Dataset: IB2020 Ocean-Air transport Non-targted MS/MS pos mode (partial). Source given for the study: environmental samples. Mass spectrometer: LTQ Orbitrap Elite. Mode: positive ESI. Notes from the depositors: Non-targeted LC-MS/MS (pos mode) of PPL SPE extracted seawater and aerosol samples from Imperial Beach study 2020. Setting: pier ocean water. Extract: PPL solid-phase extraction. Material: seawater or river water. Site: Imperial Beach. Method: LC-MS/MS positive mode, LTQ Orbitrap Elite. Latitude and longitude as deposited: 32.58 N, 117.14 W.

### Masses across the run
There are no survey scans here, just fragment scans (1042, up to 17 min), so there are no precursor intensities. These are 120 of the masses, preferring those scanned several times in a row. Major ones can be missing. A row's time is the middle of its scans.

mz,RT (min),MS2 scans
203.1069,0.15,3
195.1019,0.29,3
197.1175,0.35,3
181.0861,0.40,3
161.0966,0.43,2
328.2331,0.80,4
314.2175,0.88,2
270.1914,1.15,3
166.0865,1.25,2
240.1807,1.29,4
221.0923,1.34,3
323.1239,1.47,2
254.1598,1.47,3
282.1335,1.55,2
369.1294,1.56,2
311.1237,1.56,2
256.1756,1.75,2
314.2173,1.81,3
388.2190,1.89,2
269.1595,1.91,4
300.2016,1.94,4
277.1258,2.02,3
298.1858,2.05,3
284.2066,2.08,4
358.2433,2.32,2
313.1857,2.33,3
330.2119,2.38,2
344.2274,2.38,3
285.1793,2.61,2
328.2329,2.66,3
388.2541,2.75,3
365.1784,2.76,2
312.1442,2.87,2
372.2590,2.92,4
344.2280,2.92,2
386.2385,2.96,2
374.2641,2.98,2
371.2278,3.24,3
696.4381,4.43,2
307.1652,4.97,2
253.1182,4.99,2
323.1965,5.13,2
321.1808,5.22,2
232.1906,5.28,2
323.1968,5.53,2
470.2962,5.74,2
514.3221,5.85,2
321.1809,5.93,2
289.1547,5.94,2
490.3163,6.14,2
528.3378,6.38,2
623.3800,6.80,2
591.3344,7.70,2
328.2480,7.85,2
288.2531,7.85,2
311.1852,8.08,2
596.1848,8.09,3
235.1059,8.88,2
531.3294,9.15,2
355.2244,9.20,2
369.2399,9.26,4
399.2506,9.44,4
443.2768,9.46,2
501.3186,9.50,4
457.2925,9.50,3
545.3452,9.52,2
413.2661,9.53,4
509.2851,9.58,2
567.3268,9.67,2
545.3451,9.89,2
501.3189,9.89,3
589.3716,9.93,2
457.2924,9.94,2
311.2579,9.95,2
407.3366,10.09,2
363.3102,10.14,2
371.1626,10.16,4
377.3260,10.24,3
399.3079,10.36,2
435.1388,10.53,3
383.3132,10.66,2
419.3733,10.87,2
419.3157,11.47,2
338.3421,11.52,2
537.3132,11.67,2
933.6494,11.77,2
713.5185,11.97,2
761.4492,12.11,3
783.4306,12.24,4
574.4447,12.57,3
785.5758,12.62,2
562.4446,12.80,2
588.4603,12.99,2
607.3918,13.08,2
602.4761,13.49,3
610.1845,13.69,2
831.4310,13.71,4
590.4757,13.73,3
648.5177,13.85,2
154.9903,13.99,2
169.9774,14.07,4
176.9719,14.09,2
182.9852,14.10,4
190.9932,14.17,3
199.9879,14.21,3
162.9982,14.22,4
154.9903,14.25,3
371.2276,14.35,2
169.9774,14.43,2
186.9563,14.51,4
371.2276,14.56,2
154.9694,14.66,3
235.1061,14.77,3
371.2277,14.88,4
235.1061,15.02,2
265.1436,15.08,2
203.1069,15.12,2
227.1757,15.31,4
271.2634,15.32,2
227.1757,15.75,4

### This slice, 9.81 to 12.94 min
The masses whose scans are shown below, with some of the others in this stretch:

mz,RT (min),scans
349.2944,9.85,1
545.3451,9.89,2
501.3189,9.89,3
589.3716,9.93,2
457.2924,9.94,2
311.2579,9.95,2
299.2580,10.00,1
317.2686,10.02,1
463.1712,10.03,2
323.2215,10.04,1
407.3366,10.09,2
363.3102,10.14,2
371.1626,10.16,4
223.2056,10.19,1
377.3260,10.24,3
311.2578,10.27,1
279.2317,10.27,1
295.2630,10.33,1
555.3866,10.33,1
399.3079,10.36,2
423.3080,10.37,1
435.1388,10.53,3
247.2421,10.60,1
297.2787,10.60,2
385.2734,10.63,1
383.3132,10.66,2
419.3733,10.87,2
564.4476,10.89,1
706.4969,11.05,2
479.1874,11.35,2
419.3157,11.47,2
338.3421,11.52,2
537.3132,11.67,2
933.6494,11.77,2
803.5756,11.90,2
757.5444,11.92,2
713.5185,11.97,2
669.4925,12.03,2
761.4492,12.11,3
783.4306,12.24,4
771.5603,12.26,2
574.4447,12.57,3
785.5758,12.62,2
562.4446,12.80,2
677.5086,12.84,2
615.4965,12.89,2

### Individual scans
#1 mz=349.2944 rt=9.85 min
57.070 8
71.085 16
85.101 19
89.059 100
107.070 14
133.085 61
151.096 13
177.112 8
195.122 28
Likely formula C19H40O5 ([M+H]+, ion C19H41O5+). (p = 0.98). Class: Organooxygen compounds.
Possible structures for C19H40O5 [M+H]+ (probability): 2-[2-[2-(2-undecoxyethoxy)ethoxy]ethoxy]ethanol, CCCCCCCCCCCOCCOCCOCCOCCO 43%; 2-[2-[2-[2-(3-methyldecoxy)ethoxy]ethoxy]ethoxy]ethanol, CCCCCCCC(C)CCOCCOCCOCCOCCO 6%; 2-[2-[2-[2-(2-methyldecoxy)ethoxy]ethoxy]ethoxy]ethanol, CCCCCCCCC(C)COCCOCCOCCOCCO 5%; 2-[2-[2-[2-(9-methyldecoxy)ethoxy]ethoxy]ethoxy]ethanol, CC(C)CCCCCCCCOCCOCCOCCOCCO 4%; 2-[2-[2-[2-(4-methyldecoxy)ethoxy]ethoxy]ethoxy]ethanol, CCCCCCC(C)CCCOCCOCCOCCOCCO 3%; not listed 39%
Fragment ions: 57.070 = C4H9+; 71.085 = C5H11+; 85.101 = C6H13+; 107.070 = C4H11O3+; 151.096 = C6H15O4+; 195.122 = C8H19O5+

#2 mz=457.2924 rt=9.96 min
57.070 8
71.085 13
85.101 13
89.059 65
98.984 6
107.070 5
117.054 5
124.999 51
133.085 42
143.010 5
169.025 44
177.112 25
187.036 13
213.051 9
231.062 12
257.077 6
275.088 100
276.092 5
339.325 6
[M+H]+ of C21H45O8P; a weak lead is CCCCCCCCCCCCCOCCOCCOCCOCCOP(=O)(O)O or something close to it. (p = 0.51). Class: Organic phosphoric acids and derivatives.
Possible structures for C21H45O8P [M+H]+ (probability): CCCCCCCCCCCCCOCCOCCOCCOCCOP(=O)(O)O 32%; CC(C)CCCCCCCCCCOCCOCCOCCOCCOP(=O)(O)O (in silico) 3%; not listed 65%
Fragment ions: 57.070 = C4H9+; 71.085 = C5H11+; 85.101 = C6H13+; 89.059 = C4H9O2+; 98.984 = H4O4P+; 107.070 = C4H11O3+; 117.054 = C5H9O3+; 124.999 = C2H6O4P+; 133.085 = C6H13O3+; 143.010 = C2H8O5P+; 169.025 = C4H10O5P+; 177.112 = C8H17O4+; 187.036 = C4H12O6P+; 213.051 = C6H14O6P+; 231.062 = C6H16O7P+; 257.077 = C8H18O7P+; 275.088 = C8H20O8P+

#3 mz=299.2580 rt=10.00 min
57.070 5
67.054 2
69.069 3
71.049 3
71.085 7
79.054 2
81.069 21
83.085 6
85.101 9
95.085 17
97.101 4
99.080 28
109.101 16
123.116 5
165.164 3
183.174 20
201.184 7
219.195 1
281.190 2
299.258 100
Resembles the [M+H-H2O]+ spectrum of MG 12:0 (m/z 257.2111); the precursor differs by +C3H6. That gives C18H35O3+. The scaffold is a hypothesis.
Fragment ions: 57.070 = C4H9+; 67.054 = C5H7+; 69.069 = C5H9+; 71.049 = C4H7O+; 71.085 = C5H11+; 79.054 = C6H7+; 81.069 = C6H9+; 83.085 = C6H11+; 85.101 = C6H13+; 95.085 = C7H11+; 97.101 = C7H13+; 99.080 = C6H11O+; 109.101 = C8H13+; 123.116 = C9H15+; 165.164 = C12H21+; 183.174 = C12H23O+; 201.184 = C12H25O2+ loss of C6H10O; 299.258 = precursor

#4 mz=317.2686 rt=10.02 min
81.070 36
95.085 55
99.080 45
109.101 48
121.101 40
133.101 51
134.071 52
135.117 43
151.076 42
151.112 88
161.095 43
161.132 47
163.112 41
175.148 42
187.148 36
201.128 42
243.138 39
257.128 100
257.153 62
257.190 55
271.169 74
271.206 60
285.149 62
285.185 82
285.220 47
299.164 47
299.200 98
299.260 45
Ion formula probably C18H37O4+.

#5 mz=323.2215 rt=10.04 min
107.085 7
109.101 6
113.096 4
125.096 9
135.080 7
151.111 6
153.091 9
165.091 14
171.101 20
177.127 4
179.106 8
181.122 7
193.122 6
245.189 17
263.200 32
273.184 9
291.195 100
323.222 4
Composition C19H31O4+; not identified further. (p = 1.00).
Fragment ions: 107.085 = C8H11+; 109.101 = C8H13+; 113.096 = C7H13O+; 125.096 = C8H13O+; 135.080 = C9H11O+; 151.111 = C10H15O+; 153.091 = C9H13O2+; 165.091 = C10H13O2+; 171.101 = C9H15O3+; 177.127 = C12H17O+; 179.106 = C11H15O2+; 181.122 = C11H17O2+; 193.122 = C12H17O2+; 245.189 = C17H25O+ loss of C2H6O3; 263.200 = C17H27O2+ loss of C2H4O2; 273.184 = C18H25O2+; 291.195 = C18H27O3+ loss of CH4O; 323.222 = precursor

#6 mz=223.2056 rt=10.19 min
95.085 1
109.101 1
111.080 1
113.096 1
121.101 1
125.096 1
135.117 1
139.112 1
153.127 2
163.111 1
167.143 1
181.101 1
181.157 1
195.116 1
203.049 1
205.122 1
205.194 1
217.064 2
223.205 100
Likely formula C15H26O ([M+H]+, ion C15H27O+). (p = 0.97).
Fragment ions: 95.085 = C7H11+; 109.101 = C8H13+; 111.080 = C7H11O+; 113.096 = C7H13O+; 121.101 = C9H13+; 125.096 = C8H13O+ loss of C7H14; 135.117 = C10H15+ loss of C5H12O; 139.112 = C9H15O+ loss of C6H12; 153.127 = C10H17O+ loss of C5H10; 167.143 = C11H19O+ loss of C4H8; 181.157 = C12H21O+ loss of C3H6; 205.194 = C15H25+ loss of H2O; 223.205 = precursor

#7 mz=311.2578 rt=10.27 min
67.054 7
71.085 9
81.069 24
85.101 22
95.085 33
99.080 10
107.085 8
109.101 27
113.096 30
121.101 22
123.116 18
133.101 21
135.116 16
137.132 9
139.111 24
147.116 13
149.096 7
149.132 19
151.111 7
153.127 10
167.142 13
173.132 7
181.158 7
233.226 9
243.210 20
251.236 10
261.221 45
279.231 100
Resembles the [M+H]+ spectrum of FA 18:2;O (m/z 297.2424); the precursor differs by +CH2. So [M+H]+ of C19H34O3. Probably one more CH2 (methylated form or homolog); the site is not known. The formula is firmer than the structure.
Fragment ions: 81.069 = C6H9+; 95.085 = C7H11+; 99.080 = C6H11O+; 107.085 = C8H11+; 109.101 = C8H13+; 113.096 = C7H13O+; 121.101 = C9H13+; 123.116 = C9H15+; 133.101 = C10H13+; 135.116 = C10H15+; 137.132 = C10H17+; 139.111 = C9H15O+; 147.116 = C11H15+; 149.132 = C11H17+; 151.111 = C10H15O+; 153.127 = C10H17O+; 167.142 = C11H19O+; 181.158 = C12H21O+; 233.226 = C17H29+ loss of C2H6O3; 243.210 = C18H27+; 251.236 = C17H31O+ loss of C2H4O2; 261.221 = C18H29O+; 279.231 = C18H31O2+ loss of CH4O

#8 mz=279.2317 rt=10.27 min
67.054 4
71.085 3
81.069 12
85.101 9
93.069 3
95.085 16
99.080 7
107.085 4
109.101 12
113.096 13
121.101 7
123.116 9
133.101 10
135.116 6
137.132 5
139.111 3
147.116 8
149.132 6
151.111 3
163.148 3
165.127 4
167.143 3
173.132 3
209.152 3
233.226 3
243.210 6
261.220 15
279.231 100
Composition C18H31O2+; not identified further. (p = 1.00).
Fragment ions: 67.054 = C5H7+; 71.085 = C5H11+; 81.069 = C6H9+; 85.101 = C6H13+; 93.069 = C7H9+; 95.085 = C7H11+; 99.080 = C6H11O+; 107.085 = C8H11+; 109.101 = C8H13+; 113.096 = C7H13O+; 121.101 = C9H13+; 123.116 = C9H15+; 133.101 = C10H13+; 135.116 = C10H15+; 137.132 = C10H17+; 139.111 = C9H15O+; 147.116 = C11H15+; 149.132 = C11H17+; 151.111 = C10H15O+; 163.148 = C12H19+; 165.127 = C11H17O+; 167.143 = C11H19O+; 209.152 = C13H21O2+ loss of C5H10; 233.226 = C17H29+ loss of CH2O2; 243.210 = C18H27+ loss of 2 H2O; 261.220 = C18H29O+ loss of H2O; 279.231 = precursor

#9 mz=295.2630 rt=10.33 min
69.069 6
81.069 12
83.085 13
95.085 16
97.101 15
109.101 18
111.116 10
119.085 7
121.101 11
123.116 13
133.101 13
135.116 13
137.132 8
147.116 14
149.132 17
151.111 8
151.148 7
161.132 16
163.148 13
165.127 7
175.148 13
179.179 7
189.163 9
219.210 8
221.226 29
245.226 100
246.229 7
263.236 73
Composition C19H35O2+; not identified further. (p = 1.00). Class: Fatty Acyls.
Fragment ions: 69.069 = C5H9+; 81.069 = C6H9+; 83.085 = C6H11+; 95.085 = C7H11+; 97.101 = C7H13+; 109.101 = C8H13+; 111.116 = C8H15+; 119.085 = C9H11+; 121.101 = C9H13+; 123.116 = C9H15+; 133.101 = C10H13+; 135.116 = C10H15+; 137.132 = C10H17+; 147.116 = C11H15+; 149.132 = C11H17+; 151.111 = C10H15O+; 151.148 = C11H19+; 161.132 = C12H17+; 163.148 = C12H19+; 165.127 = C11H17O+; 179.179 = C13H23+; 219.210 = C16H27+ loss of C3H8O2; 221.226 = C16H29+ loss of C3H6O2; 245.226 = C18H29+; 263.236 = C18H31O+ loss of CH4O

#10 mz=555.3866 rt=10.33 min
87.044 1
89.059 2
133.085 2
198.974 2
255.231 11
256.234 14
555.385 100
Composition C29H56NaO8+; not identified further. This ion alone may not settle the call.

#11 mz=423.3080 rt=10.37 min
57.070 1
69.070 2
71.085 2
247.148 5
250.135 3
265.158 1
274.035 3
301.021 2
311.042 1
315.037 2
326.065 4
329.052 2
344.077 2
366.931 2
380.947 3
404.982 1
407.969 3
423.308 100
Small ions: 71.085 C5H11+, 69.070 C5H9+, 57.070 C4H9+.

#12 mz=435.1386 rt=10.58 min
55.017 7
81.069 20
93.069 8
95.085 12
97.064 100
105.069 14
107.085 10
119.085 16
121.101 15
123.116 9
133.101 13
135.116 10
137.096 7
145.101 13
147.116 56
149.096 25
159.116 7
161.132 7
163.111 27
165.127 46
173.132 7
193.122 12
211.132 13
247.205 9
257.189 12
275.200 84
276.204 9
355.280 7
Small ions: 173.132 C13H17+, 165.127 C11H17O+, 163.111 C11H15O+, 161.132 C12H17+, 159.116 C12H15+, 149.096 C10H13O+, 147.116 C11H15+, 145.101 C11H13+, 137.096 C9H13O+, 135.116 C10H15+, 133.101 C10H13+, 123.116 C9H15+, 121.101 C9H13+, 119.085 C9H11+, 107.085 C8H11+, 105.069 C8H9+, 97.064 C6H9O+, 95.085 C7H11+, 93.069 C7H9+, 81.069 C6H9+, 55.017 C3H3O+.

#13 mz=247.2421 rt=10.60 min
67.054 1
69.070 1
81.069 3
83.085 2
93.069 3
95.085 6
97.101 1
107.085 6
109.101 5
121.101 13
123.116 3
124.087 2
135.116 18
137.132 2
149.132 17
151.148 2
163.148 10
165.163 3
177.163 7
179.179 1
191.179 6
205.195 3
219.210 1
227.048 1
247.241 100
Composition C18H31+; not identified further. May be an in-source fragment. (p = 1.00).
Fragment ions: 67.054 = C5H7+; 69.070 = C5H9+; 81.069 = C6H9+; 83.085 = C6H11+; 93.069 = C7H9+; 95.085 = C7H11+; 97.101 = C7H13+; 107.085 = C8H11+; 109.101 = C8H13+; 121.101 = C9H13+; 123.116 = C9H15+; 135.116 = C10H15+; 137.132 = C10H17+; 149.132 = C11H17+ loss of C7H14; 151.148 = C11H19+ loss of C7H12; 163.148 = C12H19+ loss of C6H12; 165.163 = C12H21+ loss of C6H10; 177.163 = C13H21+ loss of C5H10; 179.179 = C13H23+ loss of C5H8; 191.179 = C14H23+ loss of C4H8; 205.195 = C15H25+ loss of C3H6; 219.210 = C16H27+ loss of C2H4; 247.241 = precursor

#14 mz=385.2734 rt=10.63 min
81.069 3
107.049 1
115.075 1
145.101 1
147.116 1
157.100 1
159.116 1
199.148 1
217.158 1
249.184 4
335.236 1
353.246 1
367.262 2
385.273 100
Composition C25H37O3+; not identified further. (p = 0.99). Class: Steroids and steroid derivatives.
Fragment ions: 81.069 = C6H9+; 107.049 = C7H7O+; 115.075 = C6H11O2+; 145.101 = C11H13+; 147.116 = C11H15+; 157.100 = C12H13+; 159.116 = C12H15+; 199.148 = C15H19+; 217.158 = C15H21O+; 249.184 = C16H25O2+; 335.236 = C24H31O+; 353.246 = C24H33O2+ loss of CH4O; 367.262 = C25H35O2+ loss of H2O; 385.273 = precursor

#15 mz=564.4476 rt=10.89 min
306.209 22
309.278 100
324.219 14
Ion formula probably C30H62NO8+. This ion alone may not settle the call. (p = 0.63).
Fragment ions: 309.278 = C20H37O2+

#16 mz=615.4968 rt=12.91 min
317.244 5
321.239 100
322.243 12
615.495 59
Ion formula probably C37H68NaO5+. (p = 0.57).
Fragment ions: 317.244 = C19H34NaO2+; 321.239 = C18H34NaO3+; 615.495 = precursor

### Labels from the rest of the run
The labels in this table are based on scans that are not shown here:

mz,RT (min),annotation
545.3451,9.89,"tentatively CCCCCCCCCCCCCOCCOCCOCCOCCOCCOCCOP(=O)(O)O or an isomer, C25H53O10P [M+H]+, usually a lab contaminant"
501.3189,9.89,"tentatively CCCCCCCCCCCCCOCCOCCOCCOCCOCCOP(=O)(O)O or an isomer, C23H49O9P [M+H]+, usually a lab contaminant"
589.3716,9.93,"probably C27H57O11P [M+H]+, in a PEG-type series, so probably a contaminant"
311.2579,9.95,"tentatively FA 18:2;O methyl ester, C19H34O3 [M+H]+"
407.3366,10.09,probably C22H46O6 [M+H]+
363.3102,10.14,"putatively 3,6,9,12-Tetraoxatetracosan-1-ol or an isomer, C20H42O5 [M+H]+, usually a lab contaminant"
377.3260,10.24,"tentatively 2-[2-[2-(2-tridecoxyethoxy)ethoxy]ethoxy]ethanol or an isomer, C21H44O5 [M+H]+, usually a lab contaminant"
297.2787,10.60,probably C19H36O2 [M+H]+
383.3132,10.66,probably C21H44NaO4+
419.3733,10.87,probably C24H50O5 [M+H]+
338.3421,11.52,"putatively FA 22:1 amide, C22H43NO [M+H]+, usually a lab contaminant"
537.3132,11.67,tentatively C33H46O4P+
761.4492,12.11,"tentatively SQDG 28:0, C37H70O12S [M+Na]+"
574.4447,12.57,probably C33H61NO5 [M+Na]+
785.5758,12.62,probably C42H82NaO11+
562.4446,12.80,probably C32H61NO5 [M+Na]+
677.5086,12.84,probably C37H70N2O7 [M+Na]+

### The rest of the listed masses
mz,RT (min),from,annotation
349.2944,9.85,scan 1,probably C19H40O5 [M+H]+
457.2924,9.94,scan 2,"tentatively CCCCCCCCCCCCCOCCOCCOCCOCCOP(=O)(O)O or an isomer, C21H45O8P [M+H]+, usually a lab contaminant"
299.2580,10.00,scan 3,C18H35O3+
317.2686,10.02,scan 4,tentatively C18H37O4+
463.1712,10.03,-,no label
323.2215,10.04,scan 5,C19H31O4+
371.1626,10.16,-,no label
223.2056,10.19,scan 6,probably C15H26O [M+H]+
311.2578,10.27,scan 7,probably C19H34O3 [M+H]+
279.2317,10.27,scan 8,C18H31O2+
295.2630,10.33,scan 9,C19H35O2+
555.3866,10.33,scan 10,probably C29H56NaO8+
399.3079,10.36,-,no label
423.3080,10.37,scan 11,no label
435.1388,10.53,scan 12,no label
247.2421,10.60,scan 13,C18H31+
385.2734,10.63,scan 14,C25H37O3+
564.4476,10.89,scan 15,tentatively C30H62NO8+
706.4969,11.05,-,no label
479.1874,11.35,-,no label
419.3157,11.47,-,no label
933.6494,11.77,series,"probably an ethoxylated polymer, in a series with steps of C2H4O"
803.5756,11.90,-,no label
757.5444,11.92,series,"probably an ethoxylated polymer, in a series with steps of C2H4O"
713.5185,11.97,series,"probably an ethoxylated polymer, in a series with steps of C2H4O"
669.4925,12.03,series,"probably an ethoxylated polymer, in a series with steps of C2H4O"
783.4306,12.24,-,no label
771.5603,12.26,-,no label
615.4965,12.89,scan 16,tentatively C37H68NaO5+